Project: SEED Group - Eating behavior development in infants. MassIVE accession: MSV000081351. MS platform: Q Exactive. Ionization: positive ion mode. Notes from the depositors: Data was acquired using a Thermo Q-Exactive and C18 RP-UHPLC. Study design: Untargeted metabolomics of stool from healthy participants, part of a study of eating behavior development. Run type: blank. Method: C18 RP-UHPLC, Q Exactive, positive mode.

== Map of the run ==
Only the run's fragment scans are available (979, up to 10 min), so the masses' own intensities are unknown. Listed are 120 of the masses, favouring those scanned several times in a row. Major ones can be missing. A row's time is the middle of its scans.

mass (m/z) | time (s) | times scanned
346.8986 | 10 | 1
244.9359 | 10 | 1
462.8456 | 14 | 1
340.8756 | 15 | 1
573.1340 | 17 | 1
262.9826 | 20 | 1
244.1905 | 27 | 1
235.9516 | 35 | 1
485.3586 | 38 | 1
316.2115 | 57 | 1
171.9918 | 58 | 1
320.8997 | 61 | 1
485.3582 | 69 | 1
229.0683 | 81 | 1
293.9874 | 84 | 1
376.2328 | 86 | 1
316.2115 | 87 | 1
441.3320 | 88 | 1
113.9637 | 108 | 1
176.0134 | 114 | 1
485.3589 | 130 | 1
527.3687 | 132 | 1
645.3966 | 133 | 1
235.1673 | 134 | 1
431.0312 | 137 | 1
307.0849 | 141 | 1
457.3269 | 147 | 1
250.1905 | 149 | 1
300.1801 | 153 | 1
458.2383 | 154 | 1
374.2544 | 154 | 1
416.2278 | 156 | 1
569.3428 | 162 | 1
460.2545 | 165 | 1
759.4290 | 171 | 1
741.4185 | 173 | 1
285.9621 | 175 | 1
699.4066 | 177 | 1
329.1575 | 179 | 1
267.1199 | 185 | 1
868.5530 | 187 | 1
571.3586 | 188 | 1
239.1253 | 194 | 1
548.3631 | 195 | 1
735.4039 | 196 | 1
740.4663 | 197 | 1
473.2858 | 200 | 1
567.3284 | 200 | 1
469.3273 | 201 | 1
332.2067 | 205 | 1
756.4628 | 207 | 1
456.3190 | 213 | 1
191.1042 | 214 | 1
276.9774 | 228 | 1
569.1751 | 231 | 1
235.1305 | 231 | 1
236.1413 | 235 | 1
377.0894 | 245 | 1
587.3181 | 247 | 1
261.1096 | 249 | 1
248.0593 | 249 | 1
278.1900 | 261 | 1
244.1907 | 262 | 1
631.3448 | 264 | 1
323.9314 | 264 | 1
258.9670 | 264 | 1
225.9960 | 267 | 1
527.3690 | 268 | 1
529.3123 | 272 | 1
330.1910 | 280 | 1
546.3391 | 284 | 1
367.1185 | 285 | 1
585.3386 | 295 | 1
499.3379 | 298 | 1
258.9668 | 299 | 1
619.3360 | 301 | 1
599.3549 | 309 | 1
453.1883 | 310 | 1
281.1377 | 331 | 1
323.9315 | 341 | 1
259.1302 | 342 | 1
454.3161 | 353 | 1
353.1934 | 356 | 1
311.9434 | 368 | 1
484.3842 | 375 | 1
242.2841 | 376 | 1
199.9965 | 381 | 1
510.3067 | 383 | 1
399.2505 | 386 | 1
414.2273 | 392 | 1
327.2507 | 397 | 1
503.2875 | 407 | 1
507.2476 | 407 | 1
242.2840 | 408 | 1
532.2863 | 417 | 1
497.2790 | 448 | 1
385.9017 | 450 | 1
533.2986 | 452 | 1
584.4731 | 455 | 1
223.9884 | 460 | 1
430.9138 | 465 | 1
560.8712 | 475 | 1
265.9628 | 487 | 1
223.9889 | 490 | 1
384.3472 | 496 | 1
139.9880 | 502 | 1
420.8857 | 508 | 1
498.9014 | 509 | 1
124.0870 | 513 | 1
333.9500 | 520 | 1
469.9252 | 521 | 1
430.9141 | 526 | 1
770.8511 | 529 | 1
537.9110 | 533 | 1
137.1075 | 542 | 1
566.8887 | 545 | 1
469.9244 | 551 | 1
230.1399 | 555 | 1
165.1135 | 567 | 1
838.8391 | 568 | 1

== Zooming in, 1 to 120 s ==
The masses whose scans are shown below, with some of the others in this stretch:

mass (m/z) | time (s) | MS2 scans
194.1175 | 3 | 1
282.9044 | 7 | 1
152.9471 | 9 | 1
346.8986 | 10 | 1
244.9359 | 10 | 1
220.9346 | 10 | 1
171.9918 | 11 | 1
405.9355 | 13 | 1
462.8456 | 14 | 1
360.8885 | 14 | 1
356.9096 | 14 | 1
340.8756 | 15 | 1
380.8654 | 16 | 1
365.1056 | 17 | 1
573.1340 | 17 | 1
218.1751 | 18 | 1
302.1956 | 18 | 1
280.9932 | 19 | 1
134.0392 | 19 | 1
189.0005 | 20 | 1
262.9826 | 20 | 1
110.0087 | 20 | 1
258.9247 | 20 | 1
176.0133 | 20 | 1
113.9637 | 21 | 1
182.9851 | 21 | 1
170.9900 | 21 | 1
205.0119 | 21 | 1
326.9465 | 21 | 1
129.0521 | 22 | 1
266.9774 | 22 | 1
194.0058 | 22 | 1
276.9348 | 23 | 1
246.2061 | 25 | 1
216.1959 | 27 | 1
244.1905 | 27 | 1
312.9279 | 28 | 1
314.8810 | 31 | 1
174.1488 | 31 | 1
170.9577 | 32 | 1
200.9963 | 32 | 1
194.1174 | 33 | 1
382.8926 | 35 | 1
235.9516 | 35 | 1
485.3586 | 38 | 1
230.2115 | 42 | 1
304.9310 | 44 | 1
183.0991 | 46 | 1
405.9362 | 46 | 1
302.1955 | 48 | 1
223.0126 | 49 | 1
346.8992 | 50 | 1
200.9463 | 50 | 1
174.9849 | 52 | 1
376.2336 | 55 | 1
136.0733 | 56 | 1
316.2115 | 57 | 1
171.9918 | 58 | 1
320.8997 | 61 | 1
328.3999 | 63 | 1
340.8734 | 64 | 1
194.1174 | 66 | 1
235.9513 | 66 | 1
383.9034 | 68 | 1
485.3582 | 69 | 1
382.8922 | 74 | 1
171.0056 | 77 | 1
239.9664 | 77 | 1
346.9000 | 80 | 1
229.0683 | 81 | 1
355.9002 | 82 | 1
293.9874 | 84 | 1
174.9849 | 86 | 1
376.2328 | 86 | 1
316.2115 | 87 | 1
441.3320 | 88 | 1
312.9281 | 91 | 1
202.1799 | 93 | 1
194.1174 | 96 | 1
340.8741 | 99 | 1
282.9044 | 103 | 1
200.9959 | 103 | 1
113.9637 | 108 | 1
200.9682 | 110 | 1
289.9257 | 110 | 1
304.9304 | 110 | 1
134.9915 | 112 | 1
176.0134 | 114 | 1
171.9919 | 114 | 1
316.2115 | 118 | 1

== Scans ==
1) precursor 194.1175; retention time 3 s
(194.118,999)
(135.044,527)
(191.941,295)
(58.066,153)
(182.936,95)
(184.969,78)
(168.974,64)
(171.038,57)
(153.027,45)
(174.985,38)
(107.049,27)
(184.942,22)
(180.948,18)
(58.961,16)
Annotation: The ion is C11H16NO2+. (p = 0.99).
Candidates for C11H16NO2 [M]+, with the chance of each: (4-carboxyphenyl)methyl-trimethylazanium, C[N+](C)(C)Cc1ccc(C(=O)O)cc1: 0.28; not listed: 0.72
Fragment ions: 58.066 C3H8N+ (C8H8O2 lost); 107.049 C7H7O+ (C4H9NO lost); 135.044 C8H7O2+ (C3H9N lost); 194.118 precursor

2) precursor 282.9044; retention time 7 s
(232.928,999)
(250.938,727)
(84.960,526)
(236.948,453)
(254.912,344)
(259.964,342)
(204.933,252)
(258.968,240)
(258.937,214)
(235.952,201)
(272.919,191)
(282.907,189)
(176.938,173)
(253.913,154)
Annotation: Likely inorganic or metal-containing ion. (p = 0.80)

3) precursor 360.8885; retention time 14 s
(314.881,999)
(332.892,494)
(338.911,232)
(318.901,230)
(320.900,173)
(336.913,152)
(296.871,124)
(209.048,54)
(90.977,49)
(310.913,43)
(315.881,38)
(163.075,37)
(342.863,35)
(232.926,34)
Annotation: Likely inorganic or metal-containing ion. (p = 0.80)

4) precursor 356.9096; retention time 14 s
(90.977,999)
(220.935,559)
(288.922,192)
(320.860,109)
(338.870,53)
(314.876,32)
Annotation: Likely inorganic or metal-containing ion. (p = 0.80)

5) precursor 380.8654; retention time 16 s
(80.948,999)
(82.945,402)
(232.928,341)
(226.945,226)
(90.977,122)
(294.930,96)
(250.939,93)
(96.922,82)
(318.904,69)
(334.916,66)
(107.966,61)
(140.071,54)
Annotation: Likely inorganic or metal-containing ion. (p = 0.65)

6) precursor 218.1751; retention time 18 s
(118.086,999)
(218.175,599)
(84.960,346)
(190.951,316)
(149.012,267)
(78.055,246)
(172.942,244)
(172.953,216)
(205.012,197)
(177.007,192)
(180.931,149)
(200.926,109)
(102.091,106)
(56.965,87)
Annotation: Tentative composition C11H24NO3+. The call may need more than this one scan. Some main peaks are unassigned, so the spectrum may be mixed.

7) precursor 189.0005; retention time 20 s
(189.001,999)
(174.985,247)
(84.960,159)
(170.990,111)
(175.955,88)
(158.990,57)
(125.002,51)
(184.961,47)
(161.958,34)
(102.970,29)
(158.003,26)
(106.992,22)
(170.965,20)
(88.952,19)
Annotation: Likely calcium adduct ion: CaC4H9N2O2S+. (p = 0.54)

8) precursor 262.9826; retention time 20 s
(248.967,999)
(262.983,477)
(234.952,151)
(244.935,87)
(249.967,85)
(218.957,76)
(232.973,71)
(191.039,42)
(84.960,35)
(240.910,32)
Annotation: Likely inorganic or metal-containing ion. (p = 0.80)

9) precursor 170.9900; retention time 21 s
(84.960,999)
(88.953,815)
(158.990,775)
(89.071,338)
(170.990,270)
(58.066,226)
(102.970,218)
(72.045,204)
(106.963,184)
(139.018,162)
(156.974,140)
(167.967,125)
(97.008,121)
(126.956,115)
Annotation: No confident match or formula.

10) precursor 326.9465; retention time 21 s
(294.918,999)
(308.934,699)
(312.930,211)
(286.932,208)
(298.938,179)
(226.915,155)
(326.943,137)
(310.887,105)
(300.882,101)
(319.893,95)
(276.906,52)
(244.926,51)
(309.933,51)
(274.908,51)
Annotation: Likely inorganic or metal-containing ion. (p = 0.80)

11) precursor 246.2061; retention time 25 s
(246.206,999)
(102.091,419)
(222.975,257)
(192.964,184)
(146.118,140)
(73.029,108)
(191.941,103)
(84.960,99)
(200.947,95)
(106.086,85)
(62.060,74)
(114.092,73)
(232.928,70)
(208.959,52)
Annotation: Ion C13H28NO3+, likely [M+H]+ of C13H27NO3; structure open.

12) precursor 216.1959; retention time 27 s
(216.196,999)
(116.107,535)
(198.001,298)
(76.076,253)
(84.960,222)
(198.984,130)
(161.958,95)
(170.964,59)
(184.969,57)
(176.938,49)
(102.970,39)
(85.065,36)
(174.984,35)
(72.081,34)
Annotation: Ion C12H26NO2+, likely [M+H]+ of C12H25NO2; structure open.

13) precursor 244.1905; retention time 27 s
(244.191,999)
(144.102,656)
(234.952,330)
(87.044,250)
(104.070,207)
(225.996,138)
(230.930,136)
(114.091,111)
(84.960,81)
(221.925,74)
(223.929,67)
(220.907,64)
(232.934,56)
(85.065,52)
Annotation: Tentative composition C13H26NO3+. The call may need more than this one scan. (p = 0.71).
Fragment ions: 85.065 C5H9O+ (C8H17NO2 lost); 87.044 C4H7O2+ (C9H19NO lost); 104.070 C4H10NO2+ (C9H16O lost); 114.091 C6H12NO+ (C7H14O2 lost); 144.102 C7H14NO2+ (C6H12O lost); 244.191 precursor

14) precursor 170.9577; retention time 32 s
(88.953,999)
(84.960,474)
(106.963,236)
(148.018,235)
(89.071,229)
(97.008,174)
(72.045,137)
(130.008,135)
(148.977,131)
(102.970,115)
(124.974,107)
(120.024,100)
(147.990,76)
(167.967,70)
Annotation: Unknown.

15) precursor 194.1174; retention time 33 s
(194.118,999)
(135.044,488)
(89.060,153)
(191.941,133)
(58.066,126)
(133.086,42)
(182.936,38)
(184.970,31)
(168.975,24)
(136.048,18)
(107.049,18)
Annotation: The ion is C11H16NO2+. (p = 0.99).
Candidates for C11H16NO2 [M]+, with the chance of each: (4-carboxyphenyl)methyl-trimethylazanium, C[N+](C)(C)Cc1ccc(C(=O)O)cc1: 0.28; not listed: 0.72
Fragment ions: 58.066 C3H8N+ (C8H8O2 lost); 135.044 C8H7O2+ (C3H9N lost); 194.118 precursor

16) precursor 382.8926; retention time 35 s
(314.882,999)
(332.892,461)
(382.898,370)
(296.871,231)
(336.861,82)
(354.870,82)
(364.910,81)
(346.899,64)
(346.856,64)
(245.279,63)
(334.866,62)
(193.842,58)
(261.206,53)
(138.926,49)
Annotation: Likely inorganic or metal-containing ion. (p = 0.80)

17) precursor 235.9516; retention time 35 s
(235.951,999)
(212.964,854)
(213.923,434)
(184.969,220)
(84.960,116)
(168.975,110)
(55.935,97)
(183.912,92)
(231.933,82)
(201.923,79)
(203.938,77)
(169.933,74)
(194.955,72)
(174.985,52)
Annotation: Likely inorganic or metal-containing ion. (p = 0.80)

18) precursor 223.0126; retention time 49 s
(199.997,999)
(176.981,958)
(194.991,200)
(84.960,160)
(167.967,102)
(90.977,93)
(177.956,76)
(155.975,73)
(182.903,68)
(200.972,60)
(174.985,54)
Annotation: Likely metal adduct ion. (p = 0.56)

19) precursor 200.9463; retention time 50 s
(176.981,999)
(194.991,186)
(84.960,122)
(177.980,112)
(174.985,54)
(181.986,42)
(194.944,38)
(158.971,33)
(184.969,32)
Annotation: Likely inorganic or metal-containing ion. (p = 0.80)

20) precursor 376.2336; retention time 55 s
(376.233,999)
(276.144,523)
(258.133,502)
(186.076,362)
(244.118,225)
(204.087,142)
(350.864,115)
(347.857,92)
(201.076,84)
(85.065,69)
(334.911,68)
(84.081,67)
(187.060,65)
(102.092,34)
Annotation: Candidate ion formulas, none certain: C18H34NO7+, score 0.35. Low-mass fragments fit 102.092 C5H12NO+, 85.065 C5H9O+, 84.081 C5H10N+.

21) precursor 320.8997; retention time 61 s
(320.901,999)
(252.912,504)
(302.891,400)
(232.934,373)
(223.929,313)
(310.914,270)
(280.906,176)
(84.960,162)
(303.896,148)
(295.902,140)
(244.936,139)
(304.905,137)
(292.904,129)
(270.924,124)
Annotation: Likely inorganic or metal-containing ion. (p = 0.80)

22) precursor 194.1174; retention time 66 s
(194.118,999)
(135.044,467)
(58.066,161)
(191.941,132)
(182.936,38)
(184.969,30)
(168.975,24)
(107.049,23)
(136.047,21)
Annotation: The ion is C11H16NO2+. (p = 0.99).
Candidates for C11H16NO2 [M]+, with the chance of each: (4-carboxyphenyl)methyl-trimethylazanium, C[N+](C)(C)Cc1ccc(C(=O)O)cc1: 0.28; not listed: 0.72
Fragment ions: 58.066 C3H8N+ (C8H8O2 lost); 107.049 C7H7O+ (C4H9NO lost); 135.044 C8H7O2+ (C3H9N lost); 194.118 precursor

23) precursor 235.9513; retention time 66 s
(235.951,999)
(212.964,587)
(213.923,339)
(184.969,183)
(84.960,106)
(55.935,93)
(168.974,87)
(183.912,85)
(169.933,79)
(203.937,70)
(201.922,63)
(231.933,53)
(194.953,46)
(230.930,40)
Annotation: Likely inorganic or metal-containing ion. (p = 0.80)

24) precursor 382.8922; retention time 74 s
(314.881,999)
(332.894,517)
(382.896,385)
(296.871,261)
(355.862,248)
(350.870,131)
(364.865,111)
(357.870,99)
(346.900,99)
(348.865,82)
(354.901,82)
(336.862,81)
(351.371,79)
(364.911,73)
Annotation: Likely inorganic or metal-containing ion. (p = 0.80)

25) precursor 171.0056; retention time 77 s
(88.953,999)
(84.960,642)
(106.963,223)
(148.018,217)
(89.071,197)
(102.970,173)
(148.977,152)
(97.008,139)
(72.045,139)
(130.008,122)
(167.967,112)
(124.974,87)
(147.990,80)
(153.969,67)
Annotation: Likely inorganic or metal-containing ion. (p = 0.80)

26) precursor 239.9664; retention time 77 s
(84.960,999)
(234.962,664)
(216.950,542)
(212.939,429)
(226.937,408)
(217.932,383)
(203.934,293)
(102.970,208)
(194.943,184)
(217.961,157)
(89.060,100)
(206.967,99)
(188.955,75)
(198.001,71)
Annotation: Not annotated.

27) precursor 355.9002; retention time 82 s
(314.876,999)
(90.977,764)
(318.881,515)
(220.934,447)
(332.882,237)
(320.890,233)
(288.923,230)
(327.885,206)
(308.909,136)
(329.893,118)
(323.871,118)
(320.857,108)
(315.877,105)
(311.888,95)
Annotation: Tentative composition C9H4Cl2NO8S+.

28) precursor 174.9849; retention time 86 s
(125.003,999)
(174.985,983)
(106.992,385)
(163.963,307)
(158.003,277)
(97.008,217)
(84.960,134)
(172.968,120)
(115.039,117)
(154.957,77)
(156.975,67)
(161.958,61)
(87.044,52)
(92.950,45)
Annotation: Unassigned.

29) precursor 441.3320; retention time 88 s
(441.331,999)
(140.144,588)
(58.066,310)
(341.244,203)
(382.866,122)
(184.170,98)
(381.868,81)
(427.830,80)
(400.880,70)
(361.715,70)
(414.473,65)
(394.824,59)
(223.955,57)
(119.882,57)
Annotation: Candidate ion formulas, none certain: C24H45N2O5+, score 0.42. Low-mass fragments fit 140.144 C9H18N+, 58.066 C3H8N+.

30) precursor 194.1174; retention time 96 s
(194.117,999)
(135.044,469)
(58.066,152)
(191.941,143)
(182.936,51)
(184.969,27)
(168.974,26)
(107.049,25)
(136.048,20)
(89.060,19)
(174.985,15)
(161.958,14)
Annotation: The ion is C11H16NO2+. (p = 0.99).
Candidates for C11H16NO2 [M]+, with the chance of each: (4-carboxyphenyl)methyl-trimethylazanium, C[N+](C)(C)Cc1ccc(C(=O)O)cc1: 0.28; not listed: 0.72
Fragment ions: 58.066 C3H8N+ (C8H8O2 lost); 107.049 C7H7O+ (C4H9NO lost); 135.044 C8H7O2+ (C3H9N lost); 194.117 precursor

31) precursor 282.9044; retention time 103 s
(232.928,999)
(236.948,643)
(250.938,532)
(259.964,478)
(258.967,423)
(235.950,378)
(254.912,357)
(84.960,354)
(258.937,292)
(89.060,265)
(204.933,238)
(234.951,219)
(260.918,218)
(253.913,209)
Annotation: Likely inorganic or metal-containing ion. (p = 0.80)

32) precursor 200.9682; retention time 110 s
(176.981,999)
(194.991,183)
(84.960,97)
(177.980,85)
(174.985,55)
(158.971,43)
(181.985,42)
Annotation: Likely inorganic or metal-containing ion. (p = 0.80)

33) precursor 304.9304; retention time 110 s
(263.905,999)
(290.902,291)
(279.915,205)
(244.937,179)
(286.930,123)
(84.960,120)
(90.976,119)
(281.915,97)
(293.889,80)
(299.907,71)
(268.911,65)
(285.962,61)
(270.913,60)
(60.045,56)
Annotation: Likely inorganic or metal-containing ion. (p = 0.80)

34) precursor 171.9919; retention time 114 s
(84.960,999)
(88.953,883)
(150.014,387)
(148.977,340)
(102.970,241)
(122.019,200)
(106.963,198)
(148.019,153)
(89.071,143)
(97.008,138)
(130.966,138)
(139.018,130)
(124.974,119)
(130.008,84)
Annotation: Likely calcium adduct ion: CaC5H5N2ONa+. (p = 0.54)

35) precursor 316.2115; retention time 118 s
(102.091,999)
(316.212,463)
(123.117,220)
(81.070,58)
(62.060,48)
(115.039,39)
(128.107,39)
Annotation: Ion C16H30NO5+, likely [M+H]+ of C16H29NO5; structure open. (p = 0.92). Likely class: Fatty Acyls.
Candidates for C16H29NO5 [M+H]+, with the chance of each: COC(=O)CCC(=O)OCCN1C(C)(C)CC(O)CC1(C)C: 0.11; CC1(C)CC(OC(=O)CCCC(=O)O)CC(C)(C)N1CCO (in silico): 0.03; COC(=O)CCC(=O)OC1CC(C)(C)N(CCO)C(C)(C)C1 (in silico): 0.03; not listed: 0.83
Fragment ions: 62.060 C2H8NO+; 81.070 C6H9+; 102.091 C5H12NO+; 123.117 C9H15+ (C7H15NO5 lost); 316.212 precursor

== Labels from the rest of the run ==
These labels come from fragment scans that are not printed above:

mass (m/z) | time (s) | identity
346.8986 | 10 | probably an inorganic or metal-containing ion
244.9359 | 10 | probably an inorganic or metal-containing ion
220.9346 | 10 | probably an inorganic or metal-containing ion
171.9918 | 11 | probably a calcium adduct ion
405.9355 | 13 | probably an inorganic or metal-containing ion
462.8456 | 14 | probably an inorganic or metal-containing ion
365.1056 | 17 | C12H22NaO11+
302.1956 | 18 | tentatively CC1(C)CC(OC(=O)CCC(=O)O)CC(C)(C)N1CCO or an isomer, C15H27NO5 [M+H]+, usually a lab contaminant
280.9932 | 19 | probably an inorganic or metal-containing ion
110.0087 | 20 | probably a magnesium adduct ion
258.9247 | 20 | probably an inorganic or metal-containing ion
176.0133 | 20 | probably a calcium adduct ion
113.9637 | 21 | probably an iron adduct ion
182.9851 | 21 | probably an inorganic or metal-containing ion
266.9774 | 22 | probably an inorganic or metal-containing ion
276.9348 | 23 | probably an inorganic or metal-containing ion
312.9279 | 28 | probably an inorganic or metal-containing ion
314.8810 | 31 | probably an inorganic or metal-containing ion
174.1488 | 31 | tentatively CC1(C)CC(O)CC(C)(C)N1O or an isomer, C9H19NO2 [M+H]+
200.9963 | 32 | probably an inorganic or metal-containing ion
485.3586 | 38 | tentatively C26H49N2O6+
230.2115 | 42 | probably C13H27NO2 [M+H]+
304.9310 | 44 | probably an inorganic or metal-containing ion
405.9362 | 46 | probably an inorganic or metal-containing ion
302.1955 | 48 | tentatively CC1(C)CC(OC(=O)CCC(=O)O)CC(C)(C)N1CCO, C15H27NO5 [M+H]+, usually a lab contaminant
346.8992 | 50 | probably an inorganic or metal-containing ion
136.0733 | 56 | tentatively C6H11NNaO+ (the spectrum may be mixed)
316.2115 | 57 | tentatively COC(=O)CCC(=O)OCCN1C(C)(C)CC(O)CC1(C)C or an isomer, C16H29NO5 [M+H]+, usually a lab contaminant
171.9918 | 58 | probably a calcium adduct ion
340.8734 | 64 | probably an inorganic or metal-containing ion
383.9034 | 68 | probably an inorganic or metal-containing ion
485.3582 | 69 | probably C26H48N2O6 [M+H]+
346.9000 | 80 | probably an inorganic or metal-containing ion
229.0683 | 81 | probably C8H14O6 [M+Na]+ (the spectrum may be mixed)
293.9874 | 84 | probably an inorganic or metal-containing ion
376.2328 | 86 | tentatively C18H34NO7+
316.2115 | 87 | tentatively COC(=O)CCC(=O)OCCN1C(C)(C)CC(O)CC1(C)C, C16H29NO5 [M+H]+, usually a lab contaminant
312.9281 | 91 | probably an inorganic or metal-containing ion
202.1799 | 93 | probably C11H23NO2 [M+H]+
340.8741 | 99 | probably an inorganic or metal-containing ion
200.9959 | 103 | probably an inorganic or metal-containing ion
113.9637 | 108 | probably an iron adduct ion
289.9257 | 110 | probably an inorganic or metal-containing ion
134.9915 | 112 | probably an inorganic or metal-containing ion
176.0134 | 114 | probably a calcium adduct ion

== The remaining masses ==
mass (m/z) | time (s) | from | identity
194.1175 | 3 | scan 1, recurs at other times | C11H16NO2+ (perhaps background, or a peak's tail)
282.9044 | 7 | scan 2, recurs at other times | probably an inorganic or metal-containing ion (perhaps background, or a peak's tail)
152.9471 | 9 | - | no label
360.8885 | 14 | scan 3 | probably an inorganic or metal-containing ion
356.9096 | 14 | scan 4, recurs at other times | probably an inorganic or metal-containing ion (perhaps background, or a peak's tail)
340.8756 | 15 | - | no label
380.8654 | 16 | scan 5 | probably an inorganic or metal-containing ion
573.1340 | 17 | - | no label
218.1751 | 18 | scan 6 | tentatively C11H24NO3+ (the spectrum may be mixed)
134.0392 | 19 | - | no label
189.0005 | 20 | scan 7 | probably a calcium adduct ion
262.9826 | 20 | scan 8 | probably an inorganic or metal-containing ion
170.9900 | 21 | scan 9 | no label
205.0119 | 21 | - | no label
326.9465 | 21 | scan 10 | probably an inorganic or metal-containing ion
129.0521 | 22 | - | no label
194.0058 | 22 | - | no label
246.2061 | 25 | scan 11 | probably C13H27NO3 [M+H]+
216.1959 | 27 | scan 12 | probably C12H25NO2 [M+H]+
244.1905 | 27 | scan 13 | tentatively C13H26NO3+
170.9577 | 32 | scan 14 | no label
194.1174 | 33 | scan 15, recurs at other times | C11H16NO2+ (perhaps background, or a peak's tail)
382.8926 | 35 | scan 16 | probably an inorganic or metal-containing ion
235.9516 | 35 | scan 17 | probably an inorganic or metal-containing ion
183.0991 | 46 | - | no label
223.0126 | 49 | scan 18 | probably a metal adduct ion
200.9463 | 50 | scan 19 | probably an inorganic or metal-containing ion
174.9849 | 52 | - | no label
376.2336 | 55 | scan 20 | no label
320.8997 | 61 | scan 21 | probably an inorganic or metal-containing ion
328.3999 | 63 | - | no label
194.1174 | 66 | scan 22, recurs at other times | C11H16NO2+ (perhaps background, or a peak's tail)
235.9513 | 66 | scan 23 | probably an inorganic or metal-containing ion
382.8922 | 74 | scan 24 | probably an inorganic or metal-containing ion
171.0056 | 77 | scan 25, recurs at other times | probably an inorganic or metal-containing ion (perhaps background, or a peak's tail)
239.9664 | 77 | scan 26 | no label
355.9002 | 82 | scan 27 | tentatively C9H4Cl2NO8S+
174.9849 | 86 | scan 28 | no label
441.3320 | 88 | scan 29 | no label
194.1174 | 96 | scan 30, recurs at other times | C11H16NO2+ (perhaps background, or a peak's tail)
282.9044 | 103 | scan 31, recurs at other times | probably an inorganic or metal-containing ion (perhaps background, or a peak's tail)
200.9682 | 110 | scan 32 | probably an inorganic or metal-containing ion
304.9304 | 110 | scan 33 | probably an inorganic or metal-containing ion
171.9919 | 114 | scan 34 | probably a calcium adduct ion
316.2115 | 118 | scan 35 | probably C16H29NO5 [M+H]+